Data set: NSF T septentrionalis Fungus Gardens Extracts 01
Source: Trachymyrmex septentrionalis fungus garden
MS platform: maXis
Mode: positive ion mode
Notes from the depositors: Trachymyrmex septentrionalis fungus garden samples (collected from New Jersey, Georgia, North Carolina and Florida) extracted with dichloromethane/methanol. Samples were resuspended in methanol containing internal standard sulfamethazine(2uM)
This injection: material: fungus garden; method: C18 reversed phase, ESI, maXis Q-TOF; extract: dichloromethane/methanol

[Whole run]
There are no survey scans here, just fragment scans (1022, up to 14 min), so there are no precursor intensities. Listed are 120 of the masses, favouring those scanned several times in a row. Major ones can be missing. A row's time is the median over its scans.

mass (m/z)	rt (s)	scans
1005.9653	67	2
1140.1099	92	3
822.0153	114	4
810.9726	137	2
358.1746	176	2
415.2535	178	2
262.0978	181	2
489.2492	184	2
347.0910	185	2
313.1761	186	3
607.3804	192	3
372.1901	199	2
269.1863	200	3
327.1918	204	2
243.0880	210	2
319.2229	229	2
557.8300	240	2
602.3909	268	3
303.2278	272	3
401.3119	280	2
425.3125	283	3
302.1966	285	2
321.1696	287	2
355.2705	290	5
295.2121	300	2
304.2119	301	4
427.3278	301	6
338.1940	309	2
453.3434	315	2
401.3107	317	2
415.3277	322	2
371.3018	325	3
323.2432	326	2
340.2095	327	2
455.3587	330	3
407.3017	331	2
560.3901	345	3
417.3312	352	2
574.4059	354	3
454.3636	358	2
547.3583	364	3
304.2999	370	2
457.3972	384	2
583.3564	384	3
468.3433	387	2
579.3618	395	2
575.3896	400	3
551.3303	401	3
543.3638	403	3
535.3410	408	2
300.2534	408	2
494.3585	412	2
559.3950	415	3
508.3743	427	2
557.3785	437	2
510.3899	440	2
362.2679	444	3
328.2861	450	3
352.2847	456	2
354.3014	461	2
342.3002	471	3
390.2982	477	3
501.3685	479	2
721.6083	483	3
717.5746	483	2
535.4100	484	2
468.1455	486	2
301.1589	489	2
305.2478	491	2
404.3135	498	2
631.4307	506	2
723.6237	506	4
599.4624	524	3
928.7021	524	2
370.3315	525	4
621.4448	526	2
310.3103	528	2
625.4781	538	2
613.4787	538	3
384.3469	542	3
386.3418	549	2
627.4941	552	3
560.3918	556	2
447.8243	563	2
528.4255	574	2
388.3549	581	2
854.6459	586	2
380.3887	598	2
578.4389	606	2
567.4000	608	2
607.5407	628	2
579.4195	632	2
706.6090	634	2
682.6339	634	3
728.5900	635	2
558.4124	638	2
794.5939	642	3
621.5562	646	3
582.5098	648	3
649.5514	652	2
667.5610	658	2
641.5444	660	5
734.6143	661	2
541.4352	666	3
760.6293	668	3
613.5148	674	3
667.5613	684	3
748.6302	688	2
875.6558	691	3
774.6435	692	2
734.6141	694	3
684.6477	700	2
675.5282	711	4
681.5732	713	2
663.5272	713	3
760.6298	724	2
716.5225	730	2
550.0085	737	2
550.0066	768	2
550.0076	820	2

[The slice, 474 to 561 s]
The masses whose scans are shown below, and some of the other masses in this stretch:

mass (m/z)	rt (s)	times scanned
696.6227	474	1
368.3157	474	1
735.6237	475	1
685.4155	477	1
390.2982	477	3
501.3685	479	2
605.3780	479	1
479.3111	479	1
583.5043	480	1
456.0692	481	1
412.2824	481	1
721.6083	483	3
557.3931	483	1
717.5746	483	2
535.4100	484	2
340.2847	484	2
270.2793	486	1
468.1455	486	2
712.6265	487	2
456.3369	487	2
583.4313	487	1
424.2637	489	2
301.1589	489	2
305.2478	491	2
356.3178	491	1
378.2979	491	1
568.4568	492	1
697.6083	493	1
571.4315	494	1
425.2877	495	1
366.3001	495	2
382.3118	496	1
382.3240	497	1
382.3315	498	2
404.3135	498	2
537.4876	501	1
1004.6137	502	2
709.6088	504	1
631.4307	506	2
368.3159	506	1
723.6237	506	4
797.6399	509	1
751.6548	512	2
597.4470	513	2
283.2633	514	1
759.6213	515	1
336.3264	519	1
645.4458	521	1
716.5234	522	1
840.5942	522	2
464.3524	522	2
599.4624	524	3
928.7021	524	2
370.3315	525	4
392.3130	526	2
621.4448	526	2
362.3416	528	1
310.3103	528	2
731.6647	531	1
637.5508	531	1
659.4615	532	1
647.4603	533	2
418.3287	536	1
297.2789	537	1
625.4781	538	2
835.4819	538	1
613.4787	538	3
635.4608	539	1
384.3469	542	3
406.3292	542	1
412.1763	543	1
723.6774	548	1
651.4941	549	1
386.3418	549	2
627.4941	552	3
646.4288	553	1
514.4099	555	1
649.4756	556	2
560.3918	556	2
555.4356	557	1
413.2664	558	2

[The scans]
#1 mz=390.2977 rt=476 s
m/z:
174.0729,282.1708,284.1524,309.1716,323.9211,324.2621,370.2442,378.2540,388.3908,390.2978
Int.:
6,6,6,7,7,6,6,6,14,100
Tentative composition C24H40NO3+. A better scan would help confirm this.

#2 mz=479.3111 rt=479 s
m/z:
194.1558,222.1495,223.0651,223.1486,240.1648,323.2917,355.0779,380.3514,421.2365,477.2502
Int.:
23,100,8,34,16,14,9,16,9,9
Tentative composition C26H43N2O6+. (p = 0.80).
Peak assignments:
222.1495: C13H20NO2+
223.1486: C17H19+

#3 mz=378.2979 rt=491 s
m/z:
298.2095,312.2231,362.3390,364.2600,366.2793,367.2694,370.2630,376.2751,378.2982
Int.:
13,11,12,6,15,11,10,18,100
Tentative composition C21H41NNaO3+. This ion alone may not settle the call.

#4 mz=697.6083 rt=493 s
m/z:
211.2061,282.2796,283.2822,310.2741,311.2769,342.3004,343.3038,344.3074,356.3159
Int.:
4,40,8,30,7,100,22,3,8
Candidate ion formulas, none certain: C41H81N2O6+, score 0.50. If C41H81N2O6+: fragments: 356.3159 C21H42NO3+, 342.3004 C20H40NO3+, 310.2741 C19H36NO2+, 282.2796 C18H36NO+, 211.2061 C14H27O+.

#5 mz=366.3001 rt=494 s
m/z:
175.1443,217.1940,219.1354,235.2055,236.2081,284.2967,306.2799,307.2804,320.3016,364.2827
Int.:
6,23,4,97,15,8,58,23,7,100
Composition C22H40NO3+; not identified further. May be an in-source fragment. (p = 0.92).
Peak assignments:
217.1940: C16H25+
235.2055: C16H27O+
306.2799: C20H36NO+

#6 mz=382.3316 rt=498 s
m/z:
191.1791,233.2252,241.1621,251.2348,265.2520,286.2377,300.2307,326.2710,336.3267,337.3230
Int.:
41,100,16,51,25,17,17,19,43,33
Composition C23H44NO3+; not identified further. (p = 0.98).
Peak assignments:
191.1791: C14H23+
233.2252: C17H29+
265.2520: C18H33O+
286.2377: C16H32NO3+
336.3267: C22H42NO+

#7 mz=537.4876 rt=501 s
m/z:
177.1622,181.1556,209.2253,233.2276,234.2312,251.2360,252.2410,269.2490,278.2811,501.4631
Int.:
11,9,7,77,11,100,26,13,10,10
Composition C34H65O4+; not identified further.

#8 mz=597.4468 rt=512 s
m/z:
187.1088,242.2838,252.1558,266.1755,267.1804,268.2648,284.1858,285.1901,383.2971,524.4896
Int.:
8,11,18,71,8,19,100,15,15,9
Tentative composition C33H61N2O7+. (p = 0.81).
Peak assignments:
242.2838: C16H36N+
266.1755: C15H24NO3+
284.1858: C15H26NO4+

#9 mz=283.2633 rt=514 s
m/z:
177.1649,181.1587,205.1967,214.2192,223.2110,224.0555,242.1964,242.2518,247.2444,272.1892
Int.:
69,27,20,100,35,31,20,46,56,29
Tentative composition C18H35O2+. A better scan would help confirm this. Some main peaks are unassigned, so the spectrum may be mixed.

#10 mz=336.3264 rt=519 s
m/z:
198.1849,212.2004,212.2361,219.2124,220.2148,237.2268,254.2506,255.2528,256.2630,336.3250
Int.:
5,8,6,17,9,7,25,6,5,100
Composition C22H42NO+; not identified further. A better scan would help confirm this.

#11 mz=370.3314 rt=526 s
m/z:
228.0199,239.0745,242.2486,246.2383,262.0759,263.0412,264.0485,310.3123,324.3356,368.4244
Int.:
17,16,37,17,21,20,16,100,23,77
Tentative composition C22H44NO3+. Some main peaks are unassigned, so the spectrum may be mixed.

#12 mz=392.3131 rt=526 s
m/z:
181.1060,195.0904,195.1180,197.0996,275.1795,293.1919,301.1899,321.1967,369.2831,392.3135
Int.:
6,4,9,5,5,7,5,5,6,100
Tentative composition C22H43NNaO3+. This ion alone may not settle the call.

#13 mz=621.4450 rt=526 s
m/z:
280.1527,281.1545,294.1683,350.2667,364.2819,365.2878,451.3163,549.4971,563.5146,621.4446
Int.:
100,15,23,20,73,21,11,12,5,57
Candidate ion formulas, none certain: C35H61N2O7+, score 0.09.

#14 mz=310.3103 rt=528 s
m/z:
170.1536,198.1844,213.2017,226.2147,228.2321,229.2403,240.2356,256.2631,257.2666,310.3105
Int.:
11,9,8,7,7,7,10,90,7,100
Composition C20H40NO+; not identified further. (p = 0.99).
Peak assignments:
170.1536: C10H20NO+
198.1844: C12H24NO+
228.2321: C14H30NO+
256.2631: C16H34NO+
310.3105: C20H40NO+ precursor

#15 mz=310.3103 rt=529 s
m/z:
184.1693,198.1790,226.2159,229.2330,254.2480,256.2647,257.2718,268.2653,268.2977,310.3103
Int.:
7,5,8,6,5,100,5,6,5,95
Tentative composition C20H40NO+. A better scan would help confirm this.

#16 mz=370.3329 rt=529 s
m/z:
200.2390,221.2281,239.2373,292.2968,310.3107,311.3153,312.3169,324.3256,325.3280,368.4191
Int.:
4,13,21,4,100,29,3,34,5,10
Tentative composition C22H44NO3+. A better scan would help confirm this. (p = 0.83).
Peak assignments:
239.2373: C16H31O+
310.3107: C20H40NO+
324.3256: C21H42NO+

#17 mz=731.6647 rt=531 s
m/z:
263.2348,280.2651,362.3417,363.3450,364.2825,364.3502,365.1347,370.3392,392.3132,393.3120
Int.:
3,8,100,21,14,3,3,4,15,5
Tentative composition C46H87N2O4+. (p = 0.54).
Peak assignments:
362.3417: C24H44NO+
364.2825: C22H38NO3+
393.3120: C23H41N2O3+

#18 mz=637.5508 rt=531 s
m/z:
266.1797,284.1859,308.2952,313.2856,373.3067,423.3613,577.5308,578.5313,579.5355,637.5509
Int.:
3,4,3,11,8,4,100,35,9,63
Tentative composition C38H73N2O5+. (p = 0.57).
Peak assignments:
284.1859: C15H26NO4+
313.2856: C18H37N2O2+
373.3067: C20H41N2O4+
577.5308: C36H69N2O3+
637.5509: C38H73N2O5+ precursor

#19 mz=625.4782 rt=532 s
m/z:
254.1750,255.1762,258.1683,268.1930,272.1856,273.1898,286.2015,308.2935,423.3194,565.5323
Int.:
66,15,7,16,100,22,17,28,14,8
Tentative composition C35H65N2O7+. A better scan would help confirm this. (p = 0.77).
Peak assignments:
254.1750: C14H24NO3+
268.1930: C18H24N2+•
272.1856: C14H26NO4+
286.2015: C15H28NO4+
308.2935: C20H38NO+

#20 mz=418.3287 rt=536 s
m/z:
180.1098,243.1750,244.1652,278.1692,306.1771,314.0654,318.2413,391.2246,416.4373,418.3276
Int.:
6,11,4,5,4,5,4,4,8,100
Tentative composition C24H45NNaO3+. This ion alone may not settle the call.

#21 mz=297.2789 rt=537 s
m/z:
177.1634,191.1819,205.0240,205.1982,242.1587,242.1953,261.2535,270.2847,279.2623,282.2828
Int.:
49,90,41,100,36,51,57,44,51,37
Tentative composition C19H37O2+. Some main peaks are unassigned, so the spectrum may be mixed.

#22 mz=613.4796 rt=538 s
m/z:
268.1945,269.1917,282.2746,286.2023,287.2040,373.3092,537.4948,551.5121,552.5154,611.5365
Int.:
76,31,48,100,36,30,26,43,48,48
Tentative composition C39H65O5+. A better scan would help confirm this. Some main peaks are unassigned, so the spectrum may be mixed.

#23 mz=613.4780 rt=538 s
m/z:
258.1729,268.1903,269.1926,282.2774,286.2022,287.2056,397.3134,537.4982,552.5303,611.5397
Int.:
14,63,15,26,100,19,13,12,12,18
Tentative composition C34H65N2O7+. (p = 0.64).
Peak assignments:
258.1729: C16H22N2O+•
268.1903: C15H26NO3+
286.2022: C15H28NO4+

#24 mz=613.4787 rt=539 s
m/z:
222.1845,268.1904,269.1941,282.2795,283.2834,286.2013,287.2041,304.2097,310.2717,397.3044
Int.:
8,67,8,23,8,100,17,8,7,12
Tentative composition C34H65N2O7+. (p = 0.54).
Peak assignments:
222.1845: C14H24NO+
268.1904: C15H26NO3+
282.2795: C18H36NO+
286.2013: C15H28NO4+
397.3044: C22H41N2O4+

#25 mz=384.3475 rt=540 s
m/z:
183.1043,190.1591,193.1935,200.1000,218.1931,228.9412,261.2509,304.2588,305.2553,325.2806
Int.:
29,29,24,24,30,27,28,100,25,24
Composition C23H46NO3+; not identified further. A better scan would help confirm this. Some main peaks are unassigned, so the spectrum may be mixed.

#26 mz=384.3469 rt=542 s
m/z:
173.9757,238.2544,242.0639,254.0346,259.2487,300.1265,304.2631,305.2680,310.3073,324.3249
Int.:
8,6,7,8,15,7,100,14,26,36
Composition C23H46NO3+; not identified further. (p = 0.98).
Peak assignments:
304.2631: C20H34NO+
324.3249: C21H42NO+

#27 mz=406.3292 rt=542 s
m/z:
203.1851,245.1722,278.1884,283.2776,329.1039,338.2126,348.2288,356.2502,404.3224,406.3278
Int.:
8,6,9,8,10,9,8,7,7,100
Composition C23H45NNaO3+; not identified further. This ion alone may not settle the call.

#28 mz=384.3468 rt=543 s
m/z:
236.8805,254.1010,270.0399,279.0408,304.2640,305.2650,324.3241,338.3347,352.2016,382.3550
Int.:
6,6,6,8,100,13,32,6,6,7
Composition C23H46NO3+; not identified further. (p = 0.97).
Peak assignments:
304.2640: C20H34NO+

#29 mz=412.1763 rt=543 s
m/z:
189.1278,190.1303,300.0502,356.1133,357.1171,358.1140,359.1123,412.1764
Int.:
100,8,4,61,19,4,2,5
Likely metal adduct ion. (p = 0.54)

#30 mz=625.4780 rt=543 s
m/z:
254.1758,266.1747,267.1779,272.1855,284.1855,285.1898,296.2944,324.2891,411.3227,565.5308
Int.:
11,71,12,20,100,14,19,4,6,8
Tentative composition C35H65N2O7+. (p = 0.80).
Peak assignments:
254.1758: C14H24NO3+
266.1747: C15H24NO3+
272.1855: C14H26NO4+
284.1855: C15H26NO4+
296.2944: C19H38NO+
324.2891: C20H38NO2+
411.3227: C23H43N2O4+

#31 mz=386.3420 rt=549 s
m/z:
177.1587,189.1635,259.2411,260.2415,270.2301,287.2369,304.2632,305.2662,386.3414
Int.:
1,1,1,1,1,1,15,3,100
C26H44NO+; most likely C26H43NO as [M+H]+. No structure assigned. (p = 0.94).
Chance of each structure for C26H43NO [M+H]+:
CC1CCC2C(CCC3C2CCC2(C)C(C(=O)NC4CCCCC4)CCC32)C1, p=5%
CCC1(C)CC=C2C(CCC3C(C)(C(=O)NC4CCCCC4)CCCC23C)C1 (in silico), p=5%
C=C1CCC2C(CC)(CCC3C(C)(C(=O)NC4CCCCC4)CCCC23C)C1, p=3%
other, p=87%
Peak assignments:
189.1635: C14H21+
287.2369: C20H31O+
304.2632: C20H34NO+
386.3414: C26H44NO+ precursor

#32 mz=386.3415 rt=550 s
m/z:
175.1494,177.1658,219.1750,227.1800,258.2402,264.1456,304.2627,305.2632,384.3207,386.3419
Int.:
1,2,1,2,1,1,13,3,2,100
Tentative composition C26H44NO+. (p = 0.77).
Peak assignments:
219.1750: C15H23O+
227.1800: C17H23+
304.2627: C20H34NO+
386.3419: C26H44NO+ precursor

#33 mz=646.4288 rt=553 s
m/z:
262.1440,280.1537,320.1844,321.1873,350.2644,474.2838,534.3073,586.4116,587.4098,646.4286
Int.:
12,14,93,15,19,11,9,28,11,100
C35H61NNaO8+; most likely C35H61NO8 as [M+Na]+. No structure assigned. A better scan would help confirm this. (p = 0.74).
Peak assignments:
262.1440: C15H20NO3+
280.1537: C15H22NO4+
474.2838: C25H41NNaO6+
586.4116: C35H56NO6+
646.4286: C35H61NNaO8+ precursor

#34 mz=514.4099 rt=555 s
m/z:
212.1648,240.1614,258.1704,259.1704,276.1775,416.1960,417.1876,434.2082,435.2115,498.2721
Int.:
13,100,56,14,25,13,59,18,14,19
Tentative composition C29H56NO6+.

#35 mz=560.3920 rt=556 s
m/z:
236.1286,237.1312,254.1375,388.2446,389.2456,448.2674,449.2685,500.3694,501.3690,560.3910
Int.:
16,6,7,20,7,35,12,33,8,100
C31H55NNaO6+; most likely C31H55NO6 as [M+Na]+. No structure assigned. (p = 0.80).
Peak assignments:
236.1286: C13H18NO3+
254.1375: C13H20NO4+
388.2446: C21H35NNaO4+
448.2674: C23H39NNaO6+
500.3694: C29H51NNaO4+
560.3910: C31H55NNaO6+ precursor

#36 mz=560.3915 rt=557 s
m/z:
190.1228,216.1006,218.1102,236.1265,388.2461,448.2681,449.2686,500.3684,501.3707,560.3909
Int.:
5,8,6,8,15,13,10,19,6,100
Tentative composition C31H55NNaO6+. (p = 0.54).
Peak assignments:
190.1228: C12H16NO+
236.1265: C11H19NNaO3+
388.2461: C21H35NNaO4+
448.2681: C23H39NNaO6+
500.3684: C29H51NNaO4+
560.3909: C31H55NNaO6+ precursor

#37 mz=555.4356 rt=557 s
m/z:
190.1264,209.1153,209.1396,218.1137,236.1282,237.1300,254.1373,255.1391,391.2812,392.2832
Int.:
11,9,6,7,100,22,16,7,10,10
Elutes with scan 35, and the two masses fit one molecule, C31H55NO6, as [M+Na]+ there and [M+NH4]+ here. The ion is then C31H59N2O6+.
Peak assignments:
236.1282: C13H18NO3+
254.1373: C13H20NO4+
391.2812: C19H39N2O6+

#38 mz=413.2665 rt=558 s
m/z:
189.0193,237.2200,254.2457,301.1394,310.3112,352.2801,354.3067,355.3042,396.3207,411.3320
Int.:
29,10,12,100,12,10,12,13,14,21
Tentatively Dioctyl Phthalate, CCCCCCCCOC(=O)c1ccccc1C(=O)OCCCCCCCC or a related isomer (C24H38O4, [M+Na]+).

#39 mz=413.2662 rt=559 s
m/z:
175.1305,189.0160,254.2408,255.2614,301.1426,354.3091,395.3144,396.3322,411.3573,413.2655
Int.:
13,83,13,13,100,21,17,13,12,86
Composition C24H38NaO4+; not identified further.

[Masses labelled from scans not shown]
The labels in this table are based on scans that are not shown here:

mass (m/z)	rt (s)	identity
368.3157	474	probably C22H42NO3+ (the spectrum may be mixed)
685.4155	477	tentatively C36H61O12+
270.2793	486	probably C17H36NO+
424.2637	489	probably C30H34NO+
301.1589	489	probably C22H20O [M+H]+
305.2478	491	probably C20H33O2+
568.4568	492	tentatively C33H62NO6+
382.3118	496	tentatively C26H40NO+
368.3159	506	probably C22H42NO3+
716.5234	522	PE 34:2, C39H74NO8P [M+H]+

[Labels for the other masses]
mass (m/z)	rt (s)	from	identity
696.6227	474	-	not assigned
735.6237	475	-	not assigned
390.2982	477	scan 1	tentatively C24H40NO3+
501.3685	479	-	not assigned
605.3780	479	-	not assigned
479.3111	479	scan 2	tentatively C26H43N2O6+
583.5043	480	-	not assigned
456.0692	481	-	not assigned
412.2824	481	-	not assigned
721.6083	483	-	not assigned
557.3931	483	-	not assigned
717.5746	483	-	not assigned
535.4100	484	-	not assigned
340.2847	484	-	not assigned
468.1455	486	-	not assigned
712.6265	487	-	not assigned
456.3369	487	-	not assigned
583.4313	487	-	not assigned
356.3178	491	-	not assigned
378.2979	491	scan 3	tentatively C21H41NNaO3+
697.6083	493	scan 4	not assigned
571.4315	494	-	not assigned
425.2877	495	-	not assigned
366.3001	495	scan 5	probably C22H40NO3+
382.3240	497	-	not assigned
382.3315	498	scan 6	C23H44NO3+
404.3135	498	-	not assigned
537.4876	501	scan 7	probably C34H65O4+
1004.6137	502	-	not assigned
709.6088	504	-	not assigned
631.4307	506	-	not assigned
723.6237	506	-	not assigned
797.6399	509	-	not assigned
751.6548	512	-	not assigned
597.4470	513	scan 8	tentatively C33H61N2O7+
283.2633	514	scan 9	tentatively C18H35O2+ (the spectrum may be mixed)
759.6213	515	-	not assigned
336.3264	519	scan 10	probably C22H42NO+
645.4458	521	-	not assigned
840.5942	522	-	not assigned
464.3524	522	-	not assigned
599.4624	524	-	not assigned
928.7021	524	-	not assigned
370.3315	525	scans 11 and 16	tentatively C22H44NO3+ (the spectrum may be mixed)
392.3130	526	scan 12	tentatively C22H43NNaO3+
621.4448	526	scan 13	not assigned
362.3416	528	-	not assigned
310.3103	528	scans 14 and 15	C20H40NO+
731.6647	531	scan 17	tentatively C46H87N2O4+
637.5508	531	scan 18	tentatively C38H73N2O5+
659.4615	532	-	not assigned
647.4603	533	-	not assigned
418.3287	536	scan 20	tentatively C24H45NNaO3+
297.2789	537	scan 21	tentatively C19H37O2+ (the spectrum may be mixed)
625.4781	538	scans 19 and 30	tentatively C35H65N2O7+
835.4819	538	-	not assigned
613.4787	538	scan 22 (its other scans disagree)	tentatively C39H65O5+ (the spectrum may be mixed)
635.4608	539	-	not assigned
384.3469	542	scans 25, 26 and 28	probably C23H46NO3+ (the spectrum may be mixed)
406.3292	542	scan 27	probably C23H45NNaO3+
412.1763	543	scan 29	probably a metal adduct ion
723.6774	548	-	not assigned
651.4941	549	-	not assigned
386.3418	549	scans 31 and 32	probably C26H43NO [M+H]+
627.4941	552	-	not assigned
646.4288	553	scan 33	probably C35H61NO8 [M+Na]+
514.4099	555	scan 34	tentatively C29H56NO6+
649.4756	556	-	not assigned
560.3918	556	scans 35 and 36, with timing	probably [M+Na]+ of the molecule that gives 555.4356 (C31H55NO6)
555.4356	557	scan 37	probably C31H55NO6 [M+NH4]+
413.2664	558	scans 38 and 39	tentatively Dioctyl Phthalate or an isomer, C24H38O4 [M+Na]+, usually a lab contaminant

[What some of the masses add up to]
- At 557 s, 2 masses probably come from one molecule, C31H55NO6: 555.4356 [M+NH4]+ and 560.3918 [M+Na]+.